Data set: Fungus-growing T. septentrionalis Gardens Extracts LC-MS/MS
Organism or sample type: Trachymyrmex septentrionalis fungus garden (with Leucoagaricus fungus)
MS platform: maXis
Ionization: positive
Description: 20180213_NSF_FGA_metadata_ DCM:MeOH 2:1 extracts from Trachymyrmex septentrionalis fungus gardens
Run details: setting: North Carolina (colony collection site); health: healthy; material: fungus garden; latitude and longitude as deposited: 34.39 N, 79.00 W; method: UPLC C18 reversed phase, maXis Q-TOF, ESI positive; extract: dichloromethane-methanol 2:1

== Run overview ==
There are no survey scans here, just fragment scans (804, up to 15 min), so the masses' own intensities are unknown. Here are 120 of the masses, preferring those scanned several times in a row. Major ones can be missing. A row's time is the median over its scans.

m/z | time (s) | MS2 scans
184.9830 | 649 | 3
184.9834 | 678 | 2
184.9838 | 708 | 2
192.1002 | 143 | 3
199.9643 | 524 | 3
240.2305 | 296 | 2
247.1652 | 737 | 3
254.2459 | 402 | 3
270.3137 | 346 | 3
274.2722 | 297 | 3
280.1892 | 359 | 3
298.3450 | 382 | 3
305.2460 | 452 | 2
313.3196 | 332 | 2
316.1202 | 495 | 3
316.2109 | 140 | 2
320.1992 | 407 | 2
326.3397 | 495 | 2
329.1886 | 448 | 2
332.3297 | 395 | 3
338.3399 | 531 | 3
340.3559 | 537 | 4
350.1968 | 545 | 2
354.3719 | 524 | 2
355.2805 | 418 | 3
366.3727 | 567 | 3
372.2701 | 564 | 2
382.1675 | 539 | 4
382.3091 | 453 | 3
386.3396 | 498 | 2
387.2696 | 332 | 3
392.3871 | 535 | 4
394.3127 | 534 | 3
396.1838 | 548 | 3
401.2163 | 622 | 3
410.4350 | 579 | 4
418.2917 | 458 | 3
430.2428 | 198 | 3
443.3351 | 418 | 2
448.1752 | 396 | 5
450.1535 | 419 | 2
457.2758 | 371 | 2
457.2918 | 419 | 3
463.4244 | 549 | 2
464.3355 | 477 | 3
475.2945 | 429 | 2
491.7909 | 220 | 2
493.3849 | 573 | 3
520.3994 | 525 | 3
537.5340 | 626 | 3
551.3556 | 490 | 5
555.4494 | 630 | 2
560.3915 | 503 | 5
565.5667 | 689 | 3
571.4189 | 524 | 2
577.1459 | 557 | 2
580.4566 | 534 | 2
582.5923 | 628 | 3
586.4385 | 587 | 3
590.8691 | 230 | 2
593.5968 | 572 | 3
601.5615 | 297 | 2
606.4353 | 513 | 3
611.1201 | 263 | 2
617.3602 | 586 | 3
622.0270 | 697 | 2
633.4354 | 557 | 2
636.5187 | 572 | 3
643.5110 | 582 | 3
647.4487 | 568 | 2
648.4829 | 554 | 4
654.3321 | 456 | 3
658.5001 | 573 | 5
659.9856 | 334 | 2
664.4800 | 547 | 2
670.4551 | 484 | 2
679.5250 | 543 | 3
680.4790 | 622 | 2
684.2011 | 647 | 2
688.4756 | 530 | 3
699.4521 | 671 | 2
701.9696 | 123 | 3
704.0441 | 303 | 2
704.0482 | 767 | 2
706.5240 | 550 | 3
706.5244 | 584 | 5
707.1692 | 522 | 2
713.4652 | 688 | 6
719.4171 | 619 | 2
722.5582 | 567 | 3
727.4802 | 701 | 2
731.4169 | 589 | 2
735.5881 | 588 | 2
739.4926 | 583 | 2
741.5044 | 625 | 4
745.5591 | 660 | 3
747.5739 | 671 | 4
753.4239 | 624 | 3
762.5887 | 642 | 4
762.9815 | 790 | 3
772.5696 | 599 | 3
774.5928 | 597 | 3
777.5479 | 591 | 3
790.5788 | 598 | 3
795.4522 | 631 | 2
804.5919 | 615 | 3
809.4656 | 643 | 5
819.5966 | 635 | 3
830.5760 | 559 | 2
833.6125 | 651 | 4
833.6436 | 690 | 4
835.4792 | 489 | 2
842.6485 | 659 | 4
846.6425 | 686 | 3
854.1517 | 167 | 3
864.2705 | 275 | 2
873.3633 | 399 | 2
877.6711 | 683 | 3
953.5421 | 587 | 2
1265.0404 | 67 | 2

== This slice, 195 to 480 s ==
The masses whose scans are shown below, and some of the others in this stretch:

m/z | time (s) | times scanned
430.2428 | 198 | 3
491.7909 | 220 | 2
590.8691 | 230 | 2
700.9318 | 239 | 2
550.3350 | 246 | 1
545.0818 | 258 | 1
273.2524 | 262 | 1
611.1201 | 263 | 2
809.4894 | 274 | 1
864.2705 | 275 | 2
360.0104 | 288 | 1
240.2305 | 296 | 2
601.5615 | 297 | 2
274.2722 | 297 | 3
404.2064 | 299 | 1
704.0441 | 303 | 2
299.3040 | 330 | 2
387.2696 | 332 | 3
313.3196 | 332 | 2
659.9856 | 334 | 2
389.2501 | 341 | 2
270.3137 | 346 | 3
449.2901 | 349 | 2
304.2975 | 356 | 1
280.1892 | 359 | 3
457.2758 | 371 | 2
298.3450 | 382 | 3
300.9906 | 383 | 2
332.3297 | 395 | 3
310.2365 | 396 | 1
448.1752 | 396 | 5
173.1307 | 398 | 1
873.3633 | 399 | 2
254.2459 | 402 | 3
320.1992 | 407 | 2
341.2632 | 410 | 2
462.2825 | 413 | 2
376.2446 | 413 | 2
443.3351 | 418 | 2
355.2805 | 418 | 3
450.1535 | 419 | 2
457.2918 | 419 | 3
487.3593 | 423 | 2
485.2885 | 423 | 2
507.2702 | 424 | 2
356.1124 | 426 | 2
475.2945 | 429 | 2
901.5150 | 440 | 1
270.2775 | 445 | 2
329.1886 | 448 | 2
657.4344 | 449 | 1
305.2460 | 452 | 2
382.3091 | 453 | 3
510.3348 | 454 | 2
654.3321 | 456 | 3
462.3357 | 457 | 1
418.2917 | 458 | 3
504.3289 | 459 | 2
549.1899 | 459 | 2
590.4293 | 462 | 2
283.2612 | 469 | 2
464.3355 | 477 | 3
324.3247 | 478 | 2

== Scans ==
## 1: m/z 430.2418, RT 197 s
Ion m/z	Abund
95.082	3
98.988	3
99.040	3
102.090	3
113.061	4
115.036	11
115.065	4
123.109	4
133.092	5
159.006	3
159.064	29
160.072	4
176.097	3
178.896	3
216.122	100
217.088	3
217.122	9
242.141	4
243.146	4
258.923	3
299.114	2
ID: Ion formula probably C21H36NO8+. This scan alone may not settle the call. (p = 0.79).
Peaks: 242.141: C12H20NO4+; 217.122: C14H17O2+; 216.122: C10H18NO4+; 113.061: C6H9O2+

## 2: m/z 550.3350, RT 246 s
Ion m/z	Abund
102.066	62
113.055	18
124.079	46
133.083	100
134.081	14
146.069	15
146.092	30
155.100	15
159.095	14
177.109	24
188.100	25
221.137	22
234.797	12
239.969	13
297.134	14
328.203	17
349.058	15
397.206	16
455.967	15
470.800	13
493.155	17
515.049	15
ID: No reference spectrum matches. No formula scored well. By mass alone: 134.081 C5H12NO3+, 102.066 C3H8N3O+.

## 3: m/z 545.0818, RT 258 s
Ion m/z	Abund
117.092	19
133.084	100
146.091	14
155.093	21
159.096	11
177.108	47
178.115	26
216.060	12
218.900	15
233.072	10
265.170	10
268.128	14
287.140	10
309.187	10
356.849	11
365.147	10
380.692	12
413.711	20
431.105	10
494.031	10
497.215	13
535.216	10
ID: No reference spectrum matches. No formula scored well. By mass alone: 146.091 C5H12N3O2+, 117.092 C6H13O2+.

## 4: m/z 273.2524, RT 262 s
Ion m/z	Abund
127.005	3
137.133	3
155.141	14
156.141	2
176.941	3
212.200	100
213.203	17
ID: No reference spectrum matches. Candidate ion formulas, none certain: C15H33N2O2+ 0.22.

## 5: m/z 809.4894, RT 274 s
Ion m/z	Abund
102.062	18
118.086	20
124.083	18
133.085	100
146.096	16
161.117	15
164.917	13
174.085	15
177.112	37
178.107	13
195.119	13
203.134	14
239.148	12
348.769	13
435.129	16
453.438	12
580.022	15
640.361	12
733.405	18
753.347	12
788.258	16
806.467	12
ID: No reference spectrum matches. No formula scored well. By mass alone: 146.096 C10H12N+, 118.086 C5H12NO2+.

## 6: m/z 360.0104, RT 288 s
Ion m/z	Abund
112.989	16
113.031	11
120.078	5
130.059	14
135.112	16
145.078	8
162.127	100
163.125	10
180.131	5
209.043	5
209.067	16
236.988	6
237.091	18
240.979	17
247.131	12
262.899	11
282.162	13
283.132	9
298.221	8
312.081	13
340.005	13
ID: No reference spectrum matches. No formula scored well. Losses from the precursor: HF to 340.005. By mass alone: 135.112 C5H15N2O2+.

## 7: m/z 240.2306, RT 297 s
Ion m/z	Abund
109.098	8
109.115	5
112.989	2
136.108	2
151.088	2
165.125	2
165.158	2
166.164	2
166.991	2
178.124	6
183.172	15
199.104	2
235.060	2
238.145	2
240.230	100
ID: Ion formula probably C15H30NO+. May be an in-source fragment.

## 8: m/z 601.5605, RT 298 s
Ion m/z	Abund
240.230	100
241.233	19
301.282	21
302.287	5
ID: Ion formula probably C34H73N4O4+. (p = 0.87)

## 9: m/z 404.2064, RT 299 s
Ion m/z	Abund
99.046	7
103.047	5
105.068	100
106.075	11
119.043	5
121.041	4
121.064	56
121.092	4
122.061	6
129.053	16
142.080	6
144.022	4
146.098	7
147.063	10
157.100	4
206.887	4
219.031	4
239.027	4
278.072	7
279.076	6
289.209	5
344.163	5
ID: Ion formula probably C22H30NO6+. This ion alone may not settle the call.

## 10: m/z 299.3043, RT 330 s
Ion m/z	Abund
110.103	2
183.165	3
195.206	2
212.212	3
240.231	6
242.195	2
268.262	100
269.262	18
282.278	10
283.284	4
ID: Likely formula C18H38N2O ([M+H]+, ion C18H39N2O+). This scan alone may not settle the call. (p = 0.80).
Peaks: 282.278: C18H36NO+ (loss of NH3); 268.262: C17H34NO+ (loss of CH5N); 240.231: C15H30NO+ (loss of C3H9N)

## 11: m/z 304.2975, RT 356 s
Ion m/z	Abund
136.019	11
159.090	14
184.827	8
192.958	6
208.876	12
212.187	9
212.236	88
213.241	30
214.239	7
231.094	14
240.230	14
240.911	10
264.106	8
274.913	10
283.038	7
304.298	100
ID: Ion formula probably C21H38N+. This scan alone may not settle the call.

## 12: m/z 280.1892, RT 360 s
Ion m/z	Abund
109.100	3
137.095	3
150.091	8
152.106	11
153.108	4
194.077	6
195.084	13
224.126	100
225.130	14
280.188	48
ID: The ion is C16H26NO3+. This scan alone may not settle the call.

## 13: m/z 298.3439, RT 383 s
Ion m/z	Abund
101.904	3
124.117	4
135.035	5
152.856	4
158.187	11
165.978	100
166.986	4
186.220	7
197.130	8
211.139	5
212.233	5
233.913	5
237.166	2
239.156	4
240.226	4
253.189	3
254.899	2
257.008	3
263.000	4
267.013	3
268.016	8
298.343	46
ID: Ion formula probably C20H44N+. This scan alone may not settle the call. Some main peaks are unassigned, so the spectrum may be mixed.

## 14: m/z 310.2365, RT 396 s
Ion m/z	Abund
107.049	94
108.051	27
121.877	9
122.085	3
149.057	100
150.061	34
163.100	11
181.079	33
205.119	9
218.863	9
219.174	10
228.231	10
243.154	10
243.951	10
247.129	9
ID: Ion formula probably C18H32NO3+. Some main peaks are unassigned, so the spectrum may be mixed.

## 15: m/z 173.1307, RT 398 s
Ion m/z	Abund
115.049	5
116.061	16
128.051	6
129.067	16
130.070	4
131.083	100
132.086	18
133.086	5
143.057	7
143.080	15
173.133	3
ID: Ion formula probably C13H17+. This scan alone may not settle the call. Some main peaks are unassigned, so the spectrum may be mixed.

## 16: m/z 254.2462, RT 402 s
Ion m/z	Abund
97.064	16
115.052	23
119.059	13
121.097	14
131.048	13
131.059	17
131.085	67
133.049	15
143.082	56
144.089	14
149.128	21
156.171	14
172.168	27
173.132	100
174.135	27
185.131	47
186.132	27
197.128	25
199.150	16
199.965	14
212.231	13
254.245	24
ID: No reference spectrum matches. No formula scored well.

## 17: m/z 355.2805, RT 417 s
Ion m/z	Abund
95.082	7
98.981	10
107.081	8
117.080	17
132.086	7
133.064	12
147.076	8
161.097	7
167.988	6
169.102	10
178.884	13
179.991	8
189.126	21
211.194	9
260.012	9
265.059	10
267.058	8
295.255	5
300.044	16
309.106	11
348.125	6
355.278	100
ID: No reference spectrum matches. No formula scored well. By mass alone: 147.076 C5H11N2O3+, 107.081 C3H11N2O2+.

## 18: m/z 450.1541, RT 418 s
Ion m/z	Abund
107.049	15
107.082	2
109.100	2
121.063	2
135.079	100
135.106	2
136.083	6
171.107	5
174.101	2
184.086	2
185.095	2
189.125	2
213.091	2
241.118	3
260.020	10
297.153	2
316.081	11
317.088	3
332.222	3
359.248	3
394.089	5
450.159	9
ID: Ion formula probably C26H28NO2S2+. Some main peaks are unassigned, so the spectrum may be mixed.

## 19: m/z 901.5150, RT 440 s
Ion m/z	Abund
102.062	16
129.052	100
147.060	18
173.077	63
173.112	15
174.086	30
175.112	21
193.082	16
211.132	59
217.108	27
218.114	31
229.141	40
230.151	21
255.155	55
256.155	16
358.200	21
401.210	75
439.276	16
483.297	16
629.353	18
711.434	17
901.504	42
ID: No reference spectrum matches. No formula scored well.

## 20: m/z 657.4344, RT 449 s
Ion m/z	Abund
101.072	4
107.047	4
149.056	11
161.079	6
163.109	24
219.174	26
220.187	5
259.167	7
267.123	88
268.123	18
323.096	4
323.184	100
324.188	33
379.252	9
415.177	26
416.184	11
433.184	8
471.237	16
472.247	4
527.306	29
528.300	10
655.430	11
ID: [M+H]+ of C39H60O8; best candidate, uncertain: CC(C)(C)c1cc(CCC(=O)OCC(CO)(CO)COC(=O)CCc2cc(C(C)(C)C)c(O)c(C(C)(C)C)c2)cc(C(C)(C)C)c1O. (p = 0.63).
Possible structures for C39H60O8 [M+H]+ (probability): 63% CC(C)(C)c1cc(CCC(=O)OCC(CO)(CO)COC(=O)CCc2cc(C(C)(C)C)c(O)c(C(C)(C)C)c2)cc(C(C)(C)C)c1O; 7% CC(C)(C)c1cc(CCC(=O)OCC(C)(COC(=O)CCc2cc(C(C)(C)C)c(O)c(C(C)(C)C)c2)C(O)O)cc(C(C)(C)C)c1O; 30% none of these
Peaks: 471.237: C27H35O7+; 433.184: C23H29O8+; 416.184: C23H28O7+•; 415.177: C23H27O7+; 323.184: C18H27O5+; 267.123: C14H19O5+; 219.174: C15H23O+

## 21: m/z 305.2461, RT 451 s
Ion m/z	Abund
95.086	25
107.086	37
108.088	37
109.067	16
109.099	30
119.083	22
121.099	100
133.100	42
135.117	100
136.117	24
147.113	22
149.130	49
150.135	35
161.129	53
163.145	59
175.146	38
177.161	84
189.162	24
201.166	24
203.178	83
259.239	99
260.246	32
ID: The ion is C20H33O2+. Some main peaks are unassigned, so the spectrum may be mixed.

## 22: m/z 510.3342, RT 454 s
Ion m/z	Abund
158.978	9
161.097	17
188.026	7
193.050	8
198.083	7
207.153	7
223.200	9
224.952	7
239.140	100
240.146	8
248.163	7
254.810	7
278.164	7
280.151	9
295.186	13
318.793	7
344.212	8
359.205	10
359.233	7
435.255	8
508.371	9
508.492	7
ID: Ion formula probably C35H44NO2+. This scan alone may not settle the call. Some main peaks are unassigned, so the spectrum may be mixed.

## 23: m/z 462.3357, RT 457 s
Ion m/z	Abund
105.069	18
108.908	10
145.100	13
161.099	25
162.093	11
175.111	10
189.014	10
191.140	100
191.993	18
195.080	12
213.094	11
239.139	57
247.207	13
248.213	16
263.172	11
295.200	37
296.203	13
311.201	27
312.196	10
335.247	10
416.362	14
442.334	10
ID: Ion formula probably C31H44NO2+. This scan alone may not settle the call. Some main peaks are unassigned, so the spectrum may be mixed.

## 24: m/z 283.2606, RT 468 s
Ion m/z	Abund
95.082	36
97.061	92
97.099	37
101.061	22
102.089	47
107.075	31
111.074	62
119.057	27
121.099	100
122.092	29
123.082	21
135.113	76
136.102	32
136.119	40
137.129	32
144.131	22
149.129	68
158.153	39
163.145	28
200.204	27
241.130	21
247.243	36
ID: The ion is C18H35O2+. This scan alone may not settle the call. Some main peaks are unassigned, so the spectrum may be mixed.

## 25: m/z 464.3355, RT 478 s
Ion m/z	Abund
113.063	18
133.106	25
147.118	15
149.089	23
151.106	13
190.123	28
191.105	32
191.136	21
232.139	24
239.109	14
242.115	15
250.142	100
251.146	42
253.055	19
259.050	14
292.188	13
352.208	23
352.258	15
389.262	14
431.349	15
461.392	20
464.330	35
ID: Ion formula probably C27H46NO5+. This scan alone may not settle the call. Some main peaks are unassigned, so the spectrum may be mixed.

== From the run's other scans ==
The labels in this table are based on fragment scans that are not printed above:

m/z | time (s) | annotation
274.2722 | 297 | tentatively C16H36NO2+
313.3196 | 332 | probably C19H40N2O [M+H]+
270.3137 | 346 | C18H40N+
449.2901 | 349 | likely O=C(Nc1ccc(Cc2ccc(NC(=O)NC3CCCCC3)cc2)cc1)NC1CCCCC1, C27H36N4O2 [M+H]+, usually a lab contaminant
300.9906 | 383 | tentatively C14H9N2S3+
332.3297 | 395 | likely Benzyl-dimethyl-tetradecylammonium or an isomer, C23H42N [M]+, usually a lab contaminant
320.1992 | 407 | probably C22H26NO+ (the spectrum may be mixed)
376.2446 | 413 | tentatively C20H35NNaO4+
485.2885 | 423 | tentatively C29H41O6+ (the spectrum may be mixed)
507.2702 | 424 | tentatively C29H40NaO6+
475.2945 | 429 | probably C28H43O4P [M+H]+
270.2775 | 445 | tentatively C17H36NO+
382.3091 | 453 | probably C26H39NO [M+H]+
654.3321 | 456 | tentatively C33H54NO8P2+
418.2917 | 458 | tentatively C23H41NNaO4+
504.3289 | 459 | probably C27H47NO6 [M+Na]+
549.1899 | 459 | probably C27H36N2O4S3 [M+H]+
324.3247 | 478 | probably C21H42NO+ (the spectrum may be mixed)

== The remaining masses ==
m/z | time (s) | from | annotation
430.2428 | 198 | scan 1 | tentatively C21H36NO8+
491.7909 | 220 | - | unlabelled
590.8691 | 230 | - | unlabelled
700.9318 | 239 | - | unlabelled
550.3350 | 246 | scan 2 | unlabelled
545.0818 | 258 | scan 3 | unlabelled
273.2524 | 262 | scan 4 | unlabelled
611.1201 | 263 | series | likely a PEG-type polymer or detergent, in a series with steps of C2H4O
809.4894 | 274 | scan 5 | unlabelled
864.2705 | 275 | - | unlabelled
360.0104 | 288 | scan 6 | unlabelled
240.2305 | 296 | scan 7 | tentatively C15H30NO+
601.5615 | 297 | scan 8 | tentatively C34H73N4O4+
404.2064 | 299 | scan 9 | tentatively C22H30NO6+
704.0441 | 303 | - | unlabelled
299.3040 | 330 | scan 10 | probably C18H38N2O [M+H]+
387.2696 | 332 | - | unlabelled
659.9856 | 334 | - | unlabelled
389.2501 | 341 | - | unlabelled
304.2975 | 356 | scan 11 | tentatively C21H38N+
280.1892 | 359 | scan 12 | probably C16H26NO3+
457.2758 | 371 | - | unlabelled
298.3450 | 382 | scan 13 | tentatively C20H44N+ (the spectrum may be mixed)
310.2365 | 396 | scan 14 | tentatively C18H32NO3+ (the spectrum may be mixed)
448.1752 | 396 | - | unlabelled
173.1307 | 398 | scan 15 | tentatively C13H17+ (the spectrum may be mixed)
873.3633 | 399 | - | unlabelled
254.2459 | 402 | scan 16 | unlabelled
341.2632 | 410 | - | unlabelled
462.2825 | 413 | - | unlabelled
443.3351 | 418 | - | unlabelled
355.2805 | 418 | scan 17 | unlabelled
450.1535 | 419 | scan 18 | tentatively C26H28NO2S2+ (the spectrum may be mixed)
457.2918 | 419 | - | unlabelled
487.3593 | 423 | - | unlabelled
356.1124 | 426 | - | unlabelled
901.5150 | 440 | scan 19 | unlabelled
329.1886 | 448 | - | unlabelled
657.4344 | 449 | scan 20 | tentatively CC(C)(C)c1cc(CCC(=O)OCC(CO)(CO)COC(=O)CCc2cc(C(C)(C)C)c(O)c(C(C)(C)C)c2)cc(C(C)(C)C)c1O, C39H60O8 [M+H]+, usually a lab contaminant
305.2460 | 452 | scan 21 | probably C20H33O2+ (the spectrum may be mixed)
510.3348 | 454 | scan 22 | tentatively C35H44NO2+ (the spectrum may be mixed)
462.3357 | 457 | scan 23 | tentatively C31H44NO2+ (the spectrum may be mixed)
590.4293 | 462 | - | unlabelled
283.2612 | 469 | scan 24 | probably C18H35O2+ (the spectrum may be mixed)
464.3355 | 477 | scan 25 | tentatively C27H46NO5+ (the spectrum may be mixed)